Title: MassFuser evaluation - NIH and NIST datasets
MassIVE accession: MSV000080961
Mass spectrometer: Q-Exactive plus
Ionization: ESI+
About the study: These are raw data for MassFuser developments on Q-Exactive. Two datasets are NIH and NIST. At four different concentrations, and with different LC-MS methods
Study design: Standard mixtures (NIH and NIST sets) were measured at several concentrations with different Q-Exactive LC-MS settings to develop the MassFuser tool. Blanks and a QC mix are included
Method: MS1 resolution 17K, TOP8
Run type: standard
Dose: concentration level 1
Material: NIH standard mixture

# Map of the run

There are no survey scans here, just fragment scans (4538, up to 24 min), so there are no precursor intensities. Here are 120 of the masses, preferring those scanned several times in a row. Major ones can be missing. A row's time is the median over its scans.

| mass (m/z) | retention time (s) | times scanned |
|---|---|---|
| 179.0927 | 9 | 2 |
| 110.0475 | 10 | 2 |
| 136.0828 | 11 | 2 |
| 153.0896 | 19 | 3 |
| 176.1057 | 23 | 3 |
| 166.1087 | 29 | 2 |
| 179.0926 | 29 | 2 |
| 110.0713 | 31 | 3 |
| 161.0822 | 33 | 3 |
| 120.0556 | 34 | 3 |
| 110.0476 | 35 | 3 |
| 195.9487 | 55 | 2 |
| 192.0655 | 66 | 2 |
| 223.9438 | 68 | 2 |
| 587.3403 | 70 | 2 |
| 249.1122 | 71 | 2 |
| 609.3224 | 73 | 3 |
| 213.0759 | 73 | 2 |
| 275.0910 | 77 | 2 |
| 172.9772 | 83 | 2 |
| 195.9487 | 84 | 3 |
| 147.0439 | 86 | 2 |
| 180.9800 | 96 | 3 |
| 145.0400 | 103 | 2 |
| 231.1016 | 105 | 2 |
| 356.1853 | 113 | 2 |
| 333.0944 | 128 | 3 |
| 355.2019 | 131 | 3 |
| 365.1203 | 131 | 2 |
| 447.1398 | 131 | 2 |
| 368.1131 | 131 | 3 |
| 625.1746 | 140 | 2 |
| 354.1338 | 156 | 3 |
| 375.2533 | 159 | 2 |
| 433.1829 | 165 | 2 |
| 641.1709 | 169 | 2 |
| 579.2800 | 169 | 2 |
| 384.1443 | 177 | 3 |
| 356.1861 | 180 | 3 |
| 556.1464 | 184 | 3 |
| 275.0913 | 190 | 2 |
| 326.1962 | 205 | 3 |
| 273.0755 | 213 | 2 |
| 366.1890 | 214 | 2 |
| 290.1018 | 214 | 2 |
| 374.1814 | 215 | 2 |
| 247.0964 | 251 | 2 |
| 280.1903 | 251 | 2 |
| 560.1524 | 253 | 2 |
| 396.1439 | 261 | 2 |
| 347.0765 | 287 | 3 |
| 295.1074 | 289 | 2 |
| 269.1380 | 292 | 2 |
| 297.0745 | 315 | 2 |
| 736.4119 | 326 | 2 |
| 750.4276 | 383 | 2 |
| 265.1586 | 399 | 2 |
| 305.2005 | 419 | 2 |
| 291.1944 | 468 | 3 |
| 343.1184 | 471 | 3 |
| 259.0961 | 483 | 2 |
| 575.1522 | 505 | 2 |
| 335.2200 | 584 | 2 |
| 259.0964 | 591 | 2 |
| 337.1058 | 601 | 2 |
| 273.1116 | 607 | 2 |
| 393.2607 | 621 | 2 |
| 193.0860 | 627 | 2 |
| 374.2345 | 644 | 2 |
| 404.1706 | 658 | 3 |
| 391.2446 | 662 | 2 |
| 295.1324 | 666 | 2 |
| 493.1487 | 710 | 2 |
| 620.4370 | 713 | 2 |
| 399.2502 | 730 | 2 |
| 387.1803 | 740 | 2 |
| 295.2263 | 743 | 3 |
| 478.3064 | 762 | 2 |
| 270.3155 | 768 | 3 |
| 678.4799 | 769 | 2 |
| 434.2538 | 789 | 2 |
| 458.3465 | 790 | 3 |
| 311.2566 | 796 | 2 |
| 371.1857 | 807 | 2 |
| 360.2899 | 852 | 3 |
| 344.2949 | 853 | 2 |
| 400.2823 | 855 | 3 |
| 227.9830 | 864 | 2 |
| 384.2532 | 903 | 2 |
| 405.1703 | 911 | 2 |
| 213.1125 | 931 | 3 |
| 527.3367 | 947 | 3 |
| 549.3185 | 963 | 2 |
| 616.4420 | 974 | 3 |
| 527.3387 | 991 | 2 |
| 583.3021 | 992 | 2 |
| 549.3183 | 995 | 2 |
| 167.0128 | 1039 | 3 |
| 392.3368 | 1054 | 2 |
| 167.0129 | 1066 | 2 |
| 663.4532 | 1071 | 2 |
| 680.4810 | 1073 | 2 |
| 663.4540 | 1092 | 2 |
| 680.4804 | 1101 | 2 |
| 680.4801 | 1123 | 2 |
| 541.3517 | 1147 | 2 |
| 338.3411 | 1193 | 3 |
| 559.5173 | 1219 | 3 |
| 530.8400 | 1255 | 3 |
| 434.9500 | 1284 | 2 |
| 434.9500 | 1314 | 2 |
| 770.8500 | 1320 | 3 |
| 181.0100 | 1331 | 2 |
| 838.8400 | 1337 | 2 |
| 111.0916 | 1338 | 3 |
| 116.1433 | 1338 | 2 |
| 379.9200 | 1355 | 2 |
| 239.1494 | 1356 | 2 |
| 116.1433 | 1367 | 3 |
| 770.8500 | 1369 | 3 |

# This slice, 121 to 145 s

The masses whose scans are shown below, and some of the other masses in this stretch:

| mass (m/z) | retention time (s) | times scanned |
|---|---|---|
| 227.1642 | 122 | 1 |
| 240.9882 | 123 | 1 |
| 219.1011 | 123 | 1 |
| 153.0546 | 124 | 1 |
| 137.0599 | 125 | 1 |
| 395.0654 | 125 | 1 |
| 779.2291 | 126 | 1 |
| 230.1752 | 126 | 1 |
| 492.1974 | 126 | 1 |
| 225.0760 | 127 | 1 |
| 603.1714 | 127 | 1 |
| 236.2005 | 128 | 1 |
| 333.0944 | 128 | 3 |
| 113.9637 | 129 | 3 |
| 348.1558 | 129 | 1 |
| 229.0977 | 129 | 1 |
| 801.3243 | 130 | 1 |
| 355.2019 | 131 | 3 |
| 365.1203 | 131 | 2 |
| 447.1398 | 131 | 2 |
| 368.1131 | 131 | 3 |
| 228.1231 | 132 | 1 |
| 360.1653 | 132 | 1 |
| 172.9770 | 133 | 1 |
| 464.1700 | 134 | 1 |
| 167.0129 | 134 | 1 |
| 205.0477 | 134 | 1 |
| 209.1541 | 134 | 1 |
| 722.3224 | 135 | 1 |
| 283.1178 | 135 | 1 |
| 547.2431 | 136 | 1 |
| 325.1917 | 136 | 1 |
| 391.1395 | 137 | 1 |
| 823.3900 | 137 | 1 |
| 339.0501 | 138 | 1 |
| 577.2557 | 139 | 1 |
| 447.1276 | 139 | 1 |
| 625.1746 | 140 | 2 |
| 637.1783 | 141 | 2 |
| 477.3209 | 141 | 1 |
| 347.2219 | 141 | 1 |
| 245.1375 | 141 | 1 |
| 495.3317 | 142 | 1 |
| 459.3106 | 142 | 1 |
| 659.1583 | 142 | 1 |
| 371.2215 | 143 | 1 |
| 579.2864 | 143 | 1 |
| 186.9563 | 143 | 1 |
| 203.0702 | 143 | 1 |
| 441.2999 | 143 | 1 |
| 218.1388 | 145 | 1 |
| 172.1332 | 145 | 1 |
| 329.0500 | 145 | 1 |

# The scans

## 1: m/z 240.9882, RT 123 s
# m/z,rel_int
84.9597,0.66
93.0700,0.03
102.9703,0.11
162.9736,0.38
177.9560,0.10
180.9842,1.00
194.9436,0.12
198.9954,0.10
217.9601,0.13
Likely inorganic or metal-containing ion. (p = 0.80)

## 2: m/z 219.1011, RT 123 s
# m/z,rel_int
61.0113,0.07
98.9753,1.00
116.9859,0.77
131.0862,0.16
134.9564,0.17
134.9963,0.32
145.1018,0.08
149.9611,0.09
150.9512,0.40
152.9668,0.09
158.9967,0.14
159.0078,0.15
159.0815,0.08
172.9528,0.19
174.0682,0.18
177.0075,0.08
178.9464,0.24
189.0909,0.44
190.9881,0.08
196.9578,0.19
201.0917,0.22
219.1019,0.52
Tentative composition C13H15O3+. Much of the strong signal is not assigned to this ion.

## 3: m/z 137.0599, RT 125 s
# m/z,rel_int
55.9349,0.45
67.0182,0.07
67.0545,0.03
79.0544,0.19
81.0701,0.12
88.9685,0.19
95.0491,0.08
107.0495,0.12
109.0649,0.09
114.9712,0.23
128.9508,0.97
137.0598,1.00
Ion formula C8H9O2+; adduct and structure open. May be an in-source fragment. Much of the strong signal is not assigned to this ion.

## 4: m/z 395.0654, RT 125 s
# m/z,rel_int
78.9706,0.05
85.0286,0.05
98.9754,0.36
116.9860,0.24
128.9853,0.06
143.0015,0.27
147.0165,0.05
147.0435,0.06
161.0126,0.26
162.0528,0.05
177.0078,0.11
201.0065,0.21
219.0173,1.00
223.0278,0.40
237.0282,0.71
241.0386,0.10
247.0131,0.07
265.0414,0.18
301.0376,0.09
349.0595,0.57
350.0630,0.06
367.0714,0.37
Likely metal adduct ion. (p = 0.67)

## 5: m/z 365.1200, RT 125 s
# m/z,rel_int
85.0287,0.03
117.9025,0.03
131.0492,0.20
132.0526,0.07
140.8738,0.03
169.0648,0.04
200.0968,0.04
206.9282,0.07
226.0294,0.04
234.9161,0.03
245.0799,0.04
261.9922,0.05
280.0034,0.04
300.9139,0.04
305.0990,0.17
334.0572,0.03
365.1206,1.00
Tentatively CC(=O)OC(C)C(C=CC(O)C(O)C1CC=CC(=O)O1)OC(C)=O (C16H22O8, [M+Na]+). (p = 0.55). Likely class: Carboxylic acids and derivatives. A better scan would help confirm this.
Assigned peaks: 365.1206 C16H22NaO8+ precursor; 305.0990 C14H18NaO6+ loss of C2H4O2; 245.0799 C14H13O4+; 169.0648 C12H9O+; 131.0492 C9H7O+; 85.0287 C4H5O2+
Chance of each structure for C16H22O8 [M+Na]+: CC(=O)OC(C)C(C=CC(O)C(O)C1CC=CC(=O)O1)OC(C)=O: 0.55; not listed: 0.45

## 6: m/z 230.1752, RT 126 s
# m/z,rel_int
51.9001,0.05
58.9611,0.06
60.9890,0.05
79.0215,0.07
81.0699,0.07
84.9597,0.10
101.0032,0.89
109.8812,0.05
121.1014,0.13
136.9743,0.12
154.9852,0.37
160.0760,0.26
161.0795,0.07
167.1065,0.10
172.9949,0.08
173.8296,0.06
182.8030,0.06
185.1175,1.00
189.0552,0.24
Likely formula C12H20O3 ([M+NH4]+, ion C12H24NO3+).

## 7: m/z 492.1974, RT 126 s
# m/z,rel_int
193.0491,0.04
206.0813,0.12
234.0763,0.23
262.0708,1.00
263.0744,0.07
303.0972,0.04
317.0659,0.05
Tentative composition C23H30N3O9+. (p = 0.65).
Assigned peaks: 317.0659 C16H13O7+; 262.0708 C13H12NO5+; 234.0763 C12H12NO4+; 206.0813 C11H12NO3+

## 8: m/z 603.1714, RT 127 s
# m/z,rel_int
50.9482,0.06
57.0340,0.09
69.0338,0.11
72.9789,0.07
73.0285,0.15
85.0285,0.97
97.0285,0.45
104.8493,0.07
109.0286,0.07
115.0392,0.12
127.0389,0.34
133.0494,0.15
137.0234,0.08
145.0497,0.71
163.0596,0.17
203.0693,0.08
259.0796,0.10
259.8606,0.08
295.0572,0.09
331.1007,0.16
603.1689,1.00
Likely formula C27H32O14 ([M+Na]+, ion C27H32NaO14+). (p = 0.87).
Assigned peaks: 603.1689 C27H32NaO14+ precursor; 331.1007 C12H20NaO9+; 295.0572 C15H12NaO5+; 259.0796 C9H16NaO7+; 163.0596 C6H11O5+; 145.0497 C6H9O4+; 137.0234 C7H5O3+; 133.0494 C5H9O4+; 127.0389 C6H7O3+; 115.0392 C5H7O3+; 109.0286 C6H5O2+; 97.0285 C5H5O2+; 85.0285 C4H5O2+; 73.0285 C3H5O2+; 69.0338 C4H5O+; 57.0340 C3H5O+

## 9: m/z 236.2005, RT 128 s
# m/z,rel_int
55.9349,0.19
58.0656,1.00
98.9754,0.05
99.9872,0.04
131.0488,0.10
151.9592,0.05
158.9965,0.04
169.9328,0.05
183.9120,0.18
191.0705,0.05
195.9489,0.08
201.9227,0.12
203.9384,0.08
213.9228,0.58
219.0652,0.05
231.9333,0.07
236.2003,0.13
Tentative composition C15H26NO+. Much of the strong signal is not assigned to this ion.

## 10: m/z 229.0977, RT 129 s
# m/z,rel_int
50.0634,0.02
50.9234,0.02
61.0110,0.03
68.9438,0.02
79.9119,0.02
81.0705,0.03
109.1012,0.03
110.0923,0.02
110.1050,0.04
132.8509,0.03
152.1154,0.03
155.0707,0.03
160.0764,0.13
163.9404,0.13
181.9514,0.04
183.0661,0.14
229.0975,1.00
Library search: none. Formula: undetermined. By mass alone: 109.1012 C8H13+, 81.0705 C6H9+.

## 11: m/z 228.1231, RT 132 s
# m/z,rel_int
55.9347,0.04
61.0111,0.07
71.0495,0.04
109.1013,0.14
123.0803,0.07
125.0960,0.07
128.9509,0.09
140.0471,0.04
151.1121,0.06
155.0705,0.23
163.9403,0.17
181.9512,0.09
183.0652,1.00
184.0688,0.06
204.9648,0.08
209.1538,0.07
Likely formula C11H14O4 ([M+NH4]+, ion C11H18NO4+). (p = 0.77).
Assigned peaks: 183.0652 C9H11O4+ loss of C2H7N; 155.0705 C8H11O3+ loss of C3H7NO; 151.1121 C10H15O+ loss of CH3NO3; 125.0960 C8H13O+; 123.0803 C8H11O+; 109.1013 C8H13+; 71.0495 C4H7O+

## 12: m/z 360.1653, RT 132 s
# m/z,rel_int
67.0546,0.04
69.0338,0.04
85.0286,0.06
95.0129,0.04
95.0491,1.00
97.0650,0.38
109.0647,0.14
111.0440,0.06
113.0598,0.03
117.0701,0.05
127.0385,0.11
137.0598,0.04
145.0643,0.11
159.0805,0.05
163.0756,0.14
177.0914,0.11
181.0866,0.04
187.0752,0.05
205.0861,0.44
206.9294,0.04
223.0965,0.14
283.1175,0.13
Elutes with scan 5, and the two masses fit one molecule, C16H22O8, as [M+Na]+ there and [M+NH4]+ here. Without that clue: Level 2: [(E)-3-acetyloxy-6,7-dihydroxy-7-(6-oxo-2,3-dihydropyran-2-yl)hept-4-en-2-yl] acetate | C16H22O8 | [M+NH4]+ | CC(=O)OC(C)C(C=CC(O)C(O)C1CC=CC(=O)O1)OC(C)=O. Class: Organic acids and derivatives / Carboxylic acids and derivatives.
Assigned peaks: 283.1175 C14H19O6+ loss of C2H7NO2; 223.0965 C12H15O4+; 187.0752 C12H11O2+; 181.0866 C10H13O3+; 177.0914 C11H13O2+; 163.0756 C10H11O2+; 159.0805 C11H11O+; 145.0643 C10H9O+; 137.0598 C8H9O2+; 127.0385 C6H7O3+ (*C(O)C1CC=CC(=O)O1); 117.0701 C9H9+; 113.0598 C6H9O2+; 111.0440 C6H7O2+; 109.0647 C7H9O+; 97.0650 C6H9O+; 95.0491 C6H7O+; 95.0129 C5H3O2+; 69.0338 C4H5O+; 67.0546 C5H7+

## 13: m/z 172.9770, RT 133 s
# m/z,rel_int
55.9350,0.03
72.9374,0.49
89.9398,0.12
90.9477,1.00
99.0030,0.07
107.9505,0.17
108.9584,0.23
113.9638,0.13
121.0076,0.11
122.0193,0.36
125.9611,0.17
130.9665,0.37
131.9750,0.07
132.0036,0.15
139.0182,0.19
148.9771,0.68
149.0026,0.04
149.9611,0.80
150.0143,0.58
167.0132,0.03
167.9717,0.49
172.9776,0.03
Likely inorganic or metal-containing ion. (p = 0.80)

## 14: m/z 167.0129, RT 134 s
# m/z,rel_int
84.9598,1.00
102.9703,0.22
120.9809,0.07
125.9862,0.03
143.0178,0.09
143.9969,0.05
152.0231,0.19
Likely inorganic or metal-containing ion. (p = 0.80)

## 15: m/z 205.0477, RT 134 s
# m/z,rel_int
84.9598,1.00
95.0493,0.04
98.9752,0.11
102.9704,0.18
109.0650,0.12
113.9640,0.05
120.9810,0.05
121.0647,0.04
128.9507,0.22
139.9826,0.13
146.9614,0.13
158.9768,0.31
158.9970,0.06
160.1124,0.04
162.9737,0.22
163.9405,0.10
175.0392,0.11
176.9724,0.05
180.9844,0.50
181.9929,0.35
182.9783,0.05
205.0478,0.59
Tentative composition C9H10NaO4+. Another ion of the same compound would help confirm this. Much of the strong signal is not assigned to this ion.

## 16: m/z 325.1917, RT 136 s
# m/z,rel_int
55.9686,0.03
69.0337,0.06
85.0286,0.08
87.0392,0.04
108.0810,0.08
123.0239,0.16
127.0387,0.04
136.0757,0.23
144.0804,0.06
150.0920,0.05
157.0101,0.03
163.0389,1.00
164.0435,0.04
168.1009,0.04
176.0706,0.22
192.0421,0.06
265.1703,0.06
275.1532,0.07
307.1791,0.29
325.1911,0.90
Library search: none. Formula: undetermined. By mass alone: 150.0920 C9H12NO+, 144.0804 C10H10N+, 136.0757 C8H10NO+, 108.0810 C7H10N+, 85.0286 C4H5O2+, 69.0337 C4H5O+.

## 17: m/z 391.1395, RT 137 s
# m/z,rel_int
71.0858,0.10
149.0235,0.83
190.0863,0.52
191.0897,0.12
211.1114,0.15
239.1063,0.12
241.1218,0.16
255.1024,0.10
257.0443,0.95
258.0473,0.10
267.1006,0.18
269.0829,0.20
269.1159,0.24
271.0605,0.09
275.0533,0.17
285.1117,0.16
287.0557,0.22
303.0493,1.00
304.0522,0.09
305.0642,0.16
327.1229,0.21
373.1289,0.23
Tentative composition C20H23O8+. This spectrum alone may not be enough to confirm it. (p = 0.70).
Assigned peaks: 373.1289 C20H21O7+ loss of H2O; 327.1229 C19H19O5+ loss of CH2O2 + H2O; 305.0642 C15H13O7+ loss of C5H10O; 303.0493 C15H11O7+ loss of C5H12O; 287.0557 C15H11O6+; 285.1117 C17H17O4+; 271.0605 C15H11O5+; 267.1006 C17H15O3+; 257.0443 C14H9O5+; 255.1024 C16H15O3+; 241.1218 C16H17O2+; 239.1063 C16H15O2+; 211.1114 C15H15O+; 149.0235 C8H5O3+; 71.0858 C5H11+

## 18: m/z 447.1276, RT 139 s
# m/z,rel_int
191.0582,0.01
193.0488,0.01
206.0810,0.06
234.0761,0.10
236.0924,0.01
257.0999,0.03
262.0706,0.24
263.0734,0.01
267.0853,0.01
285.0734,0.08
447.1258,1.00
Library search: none. Ranked ion formulas (unconfirmed): C21H20N4NaO6+ 0.11. Precursor loses C6H10O5 to 285.0734.

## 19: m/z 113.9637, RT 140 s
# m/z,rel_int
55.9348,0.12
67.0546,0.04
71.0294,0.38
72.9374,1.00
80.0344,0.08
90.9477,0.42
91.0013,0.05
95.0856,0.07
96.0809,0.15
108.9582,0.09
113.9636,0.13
Reads as iron adduct ion (FeC2H4NO+). (p = 0.97)

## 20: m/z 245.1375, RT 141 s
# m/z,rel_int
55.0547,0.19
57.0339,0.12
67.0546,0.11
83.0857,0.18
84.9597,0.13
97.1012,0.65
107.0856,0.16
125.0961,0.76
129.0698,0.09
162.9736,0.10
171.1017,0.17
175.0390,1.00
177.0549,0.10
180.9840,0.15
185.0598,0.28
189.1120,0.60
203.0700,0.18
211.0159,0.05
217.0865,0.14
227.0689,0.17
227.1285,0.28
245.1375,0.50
Tentative composition C12H21O5+. (p = 0.61).
Assigned peaks: 245.1375 C12H21O5+ precursor; 227.1285 C12H19O4+ loss of H2O; 189.1120 C9H17O4+ loss of C3H4O; 171.1017 C9H15O3+ loss of C3H6O2; 129.0698 C10H9+; 125.0961 C8H13O+; 107.0856 C8H11+; 97.1012 C7H13+; 83.0857 C6H11+; 67.0546 C5H7+; 57.0339 C3H5O+; 55.0547 C4H7+

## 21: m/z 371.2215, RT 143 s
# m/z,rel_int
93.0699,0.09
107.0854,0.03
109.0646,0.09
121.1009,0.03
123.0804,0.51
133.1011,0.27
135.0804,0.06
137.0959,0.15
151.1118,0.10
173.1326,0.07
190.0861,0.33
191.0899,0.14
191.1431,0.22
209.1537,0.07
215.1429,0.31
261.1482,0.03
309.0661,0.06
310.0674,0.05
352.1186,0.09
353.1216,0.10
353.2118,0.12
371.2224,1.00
Tentative composition C23H31O4+. (p = 0.72).
Assigned peaks: 371.2224 C23H31O4+ precursor; 353.2118 C23H29O3+ loss of H2O; 261.1482 C16H21O3+; 215.1429 C15H19O+; 209.1537 C13H21O2+; 191.1431 C13H19O+; 173.1326 C13H17+; 151.1118 C10H15O+; 137.0959 C9H13O+; 135.0804 C9H11O+; 133.1011 C10H13+; 123.0804 C8H11O+; 121.1009 C9H13+; 109.0646 C7H9O+; 107.0854 C8H11+; 93.0699 C7H9+

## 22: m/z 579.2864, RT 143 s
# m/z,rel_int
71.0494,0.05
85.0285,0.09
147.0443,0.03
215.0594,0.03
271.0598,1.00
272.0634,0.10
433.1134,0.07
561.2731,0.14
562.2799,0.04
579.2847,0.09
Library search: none. Ranked ion formulas (unconfirmed): C36H39N2O5+ 0.48. By mass alone: 85.0285 C4H5O2+, 71.0494 C4H7O+.

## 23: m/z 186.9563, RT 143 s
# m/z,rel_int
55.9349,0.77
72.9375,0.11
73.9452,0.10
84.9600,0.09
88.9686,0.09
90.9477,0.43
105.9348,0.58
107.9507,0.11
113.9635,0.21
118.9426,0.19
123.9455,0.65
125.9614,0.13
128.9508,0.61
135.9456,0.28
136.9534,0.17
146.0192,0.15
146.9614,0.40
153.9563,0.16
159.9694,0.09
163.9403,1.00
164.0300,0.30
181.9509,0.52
Likely inorganic or metal-containing ion. (p = 0.80)

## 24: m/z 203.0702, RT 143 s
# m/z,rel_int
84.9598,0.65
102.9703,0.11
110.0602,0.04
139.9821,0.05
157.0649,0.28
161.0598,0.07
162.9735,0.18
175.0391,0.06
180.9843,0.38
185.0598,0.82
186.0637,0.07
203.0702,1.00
Likely formula C12H10O3 ([M+H]+, ion C12H11O3+).

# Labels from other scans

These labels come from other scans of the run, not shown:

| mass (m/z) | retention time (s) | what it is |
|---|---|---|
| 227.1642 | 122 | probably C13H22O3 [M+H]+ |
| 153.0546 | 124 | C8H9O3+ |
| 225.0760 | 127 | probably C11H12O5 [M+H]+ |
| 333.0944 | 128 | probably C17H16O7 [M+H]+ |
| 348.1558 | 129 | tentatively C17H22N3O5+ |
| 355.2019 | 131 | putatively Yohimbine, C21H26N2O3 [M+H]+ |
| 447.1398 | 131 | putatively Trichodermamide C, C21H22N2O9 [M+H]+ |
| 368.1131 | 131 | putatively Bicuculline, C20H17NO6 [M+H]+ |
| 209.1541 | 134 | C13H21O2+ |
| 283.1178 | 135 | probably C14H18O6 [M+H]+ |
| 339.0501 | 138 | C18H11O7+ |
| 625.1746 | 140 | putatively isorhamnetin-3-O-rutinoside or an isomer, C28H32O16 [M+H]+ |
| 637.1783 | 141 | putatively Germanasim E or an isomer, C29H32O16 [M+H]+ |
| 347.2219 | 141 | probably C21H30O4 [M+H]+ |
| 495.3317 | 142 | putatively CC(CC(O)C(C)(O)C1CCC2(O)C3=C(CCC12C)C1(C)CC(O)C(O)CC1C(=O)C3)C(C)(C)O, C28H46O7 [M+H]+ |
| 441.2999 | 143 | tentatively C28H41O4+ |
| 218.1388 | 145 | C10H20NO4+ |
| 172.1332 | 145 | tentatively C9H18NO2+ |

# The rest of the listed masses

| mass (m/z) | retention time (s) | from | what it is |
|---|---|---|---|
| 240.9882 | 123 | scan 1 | probably an inorganic or metal-containing ion |
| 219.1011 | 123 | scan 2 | tentatively C13H15O3+ (the spectrum may be mixed) |
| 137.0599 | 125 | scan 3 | probably C8H9O2+ (the spectrum may be mixed) |
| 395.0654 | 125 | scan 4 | probably a metal adduct ion |
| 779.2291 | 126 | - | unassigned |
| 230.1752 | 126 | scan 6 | probably C12H20O3 [M+NH4]+ |
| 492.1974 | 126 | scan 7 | tentatively C23H30N3O9+ |
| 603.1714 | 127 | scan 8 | probably C27H32O14 [M+Na]+ |
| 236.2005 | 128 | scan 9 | tentatively C15H26NO+ (the spectrum may be mixed) |
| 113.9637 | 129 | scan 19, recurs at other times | probably an iron adduct ion (perhaps background, or a peak's tail) |
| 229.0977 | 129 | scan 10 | unassigned |
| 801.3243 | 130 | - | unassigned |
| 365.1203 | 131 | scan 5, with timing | tentatively CC(=O)OC(C)C(C=CC(O)C(O)C1CC=CC(=O)O1)OC(C)=O, C16H22O8 [M+Na]+, though it may just be [M+Na]+ of the molecule that gives 360.1653 (C16H22O8) |
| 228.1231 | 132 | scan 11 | probably C11H14O4 [M+NH4]+ |
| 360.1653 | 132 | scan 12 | putatively [(E)-3-acetyloxy-6,7-dihydroxy-7-(6-oxo-2,3-dihydropyran-2-yl)hept-4-en-2-yl] acetate, C16H22O8 [M+NH4]+ |
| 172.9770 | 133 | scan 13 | probably an inorganic or metal-containing ion |
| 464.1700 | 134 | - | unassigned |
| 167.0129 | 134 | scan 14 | probably an inorganic or metal-containing ion |
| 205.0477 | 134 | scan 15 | tentatively C9H10NaO4+ (the spectrum may be mixed) |
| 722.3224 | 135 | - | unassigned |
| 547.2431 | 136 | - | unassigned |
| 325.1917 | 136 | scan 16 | unassigned |
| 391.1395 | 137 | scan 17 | tentatively C20H23O8+ |
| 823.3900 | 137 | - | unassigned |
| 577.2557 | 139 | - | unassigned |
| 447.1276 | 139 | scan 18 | unassigned |
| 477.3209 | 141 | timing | probably [M+H-H2O]+ of the molecule that gives 495.3317 (C28H46O7) |
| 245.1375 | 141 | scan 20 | tentatively C12H21O5+ |
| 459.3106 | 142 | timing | probably [M+H-2H2O]+ of the molecule that gives 495.3317 (C28H46O7) |
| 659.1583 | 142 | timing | probably [M+Na]+ of the molecule that gives 637.1783 (putatively Germanasim E or an isomer) |
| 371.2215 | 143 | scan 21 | tentatively C23H31O4+ |
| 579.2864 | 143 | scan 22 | unassigned |
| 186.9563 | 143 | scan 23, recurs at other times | probably an inorganic or metal-containing ion (perhaps background, or a peak's tail) |
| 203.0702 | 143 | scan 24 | probably C12H10O3 [M+H]+ |
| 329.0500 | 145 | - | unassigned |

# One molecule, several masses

- At 141 s, 2 masses probably come from one molecule, putatively Germanasim E or an isomer (C29H32O16): 637.1783 [M+H]+ and 659.1583 [M+Na]+.
- At 142 s, 3 masses probably come from one molecule, putatively CC(CC(O)C(C)(O)C1CCC2(O)C3=C(CCC12C)C1(C)CC(O)C(O)CC1C(=O)C3)C(C)(C)O (C28H46O7): 495.3317 [M+H]+, 477.3209 [M+H-H2O]+ and 459.3106 [M+H-2H2O]+.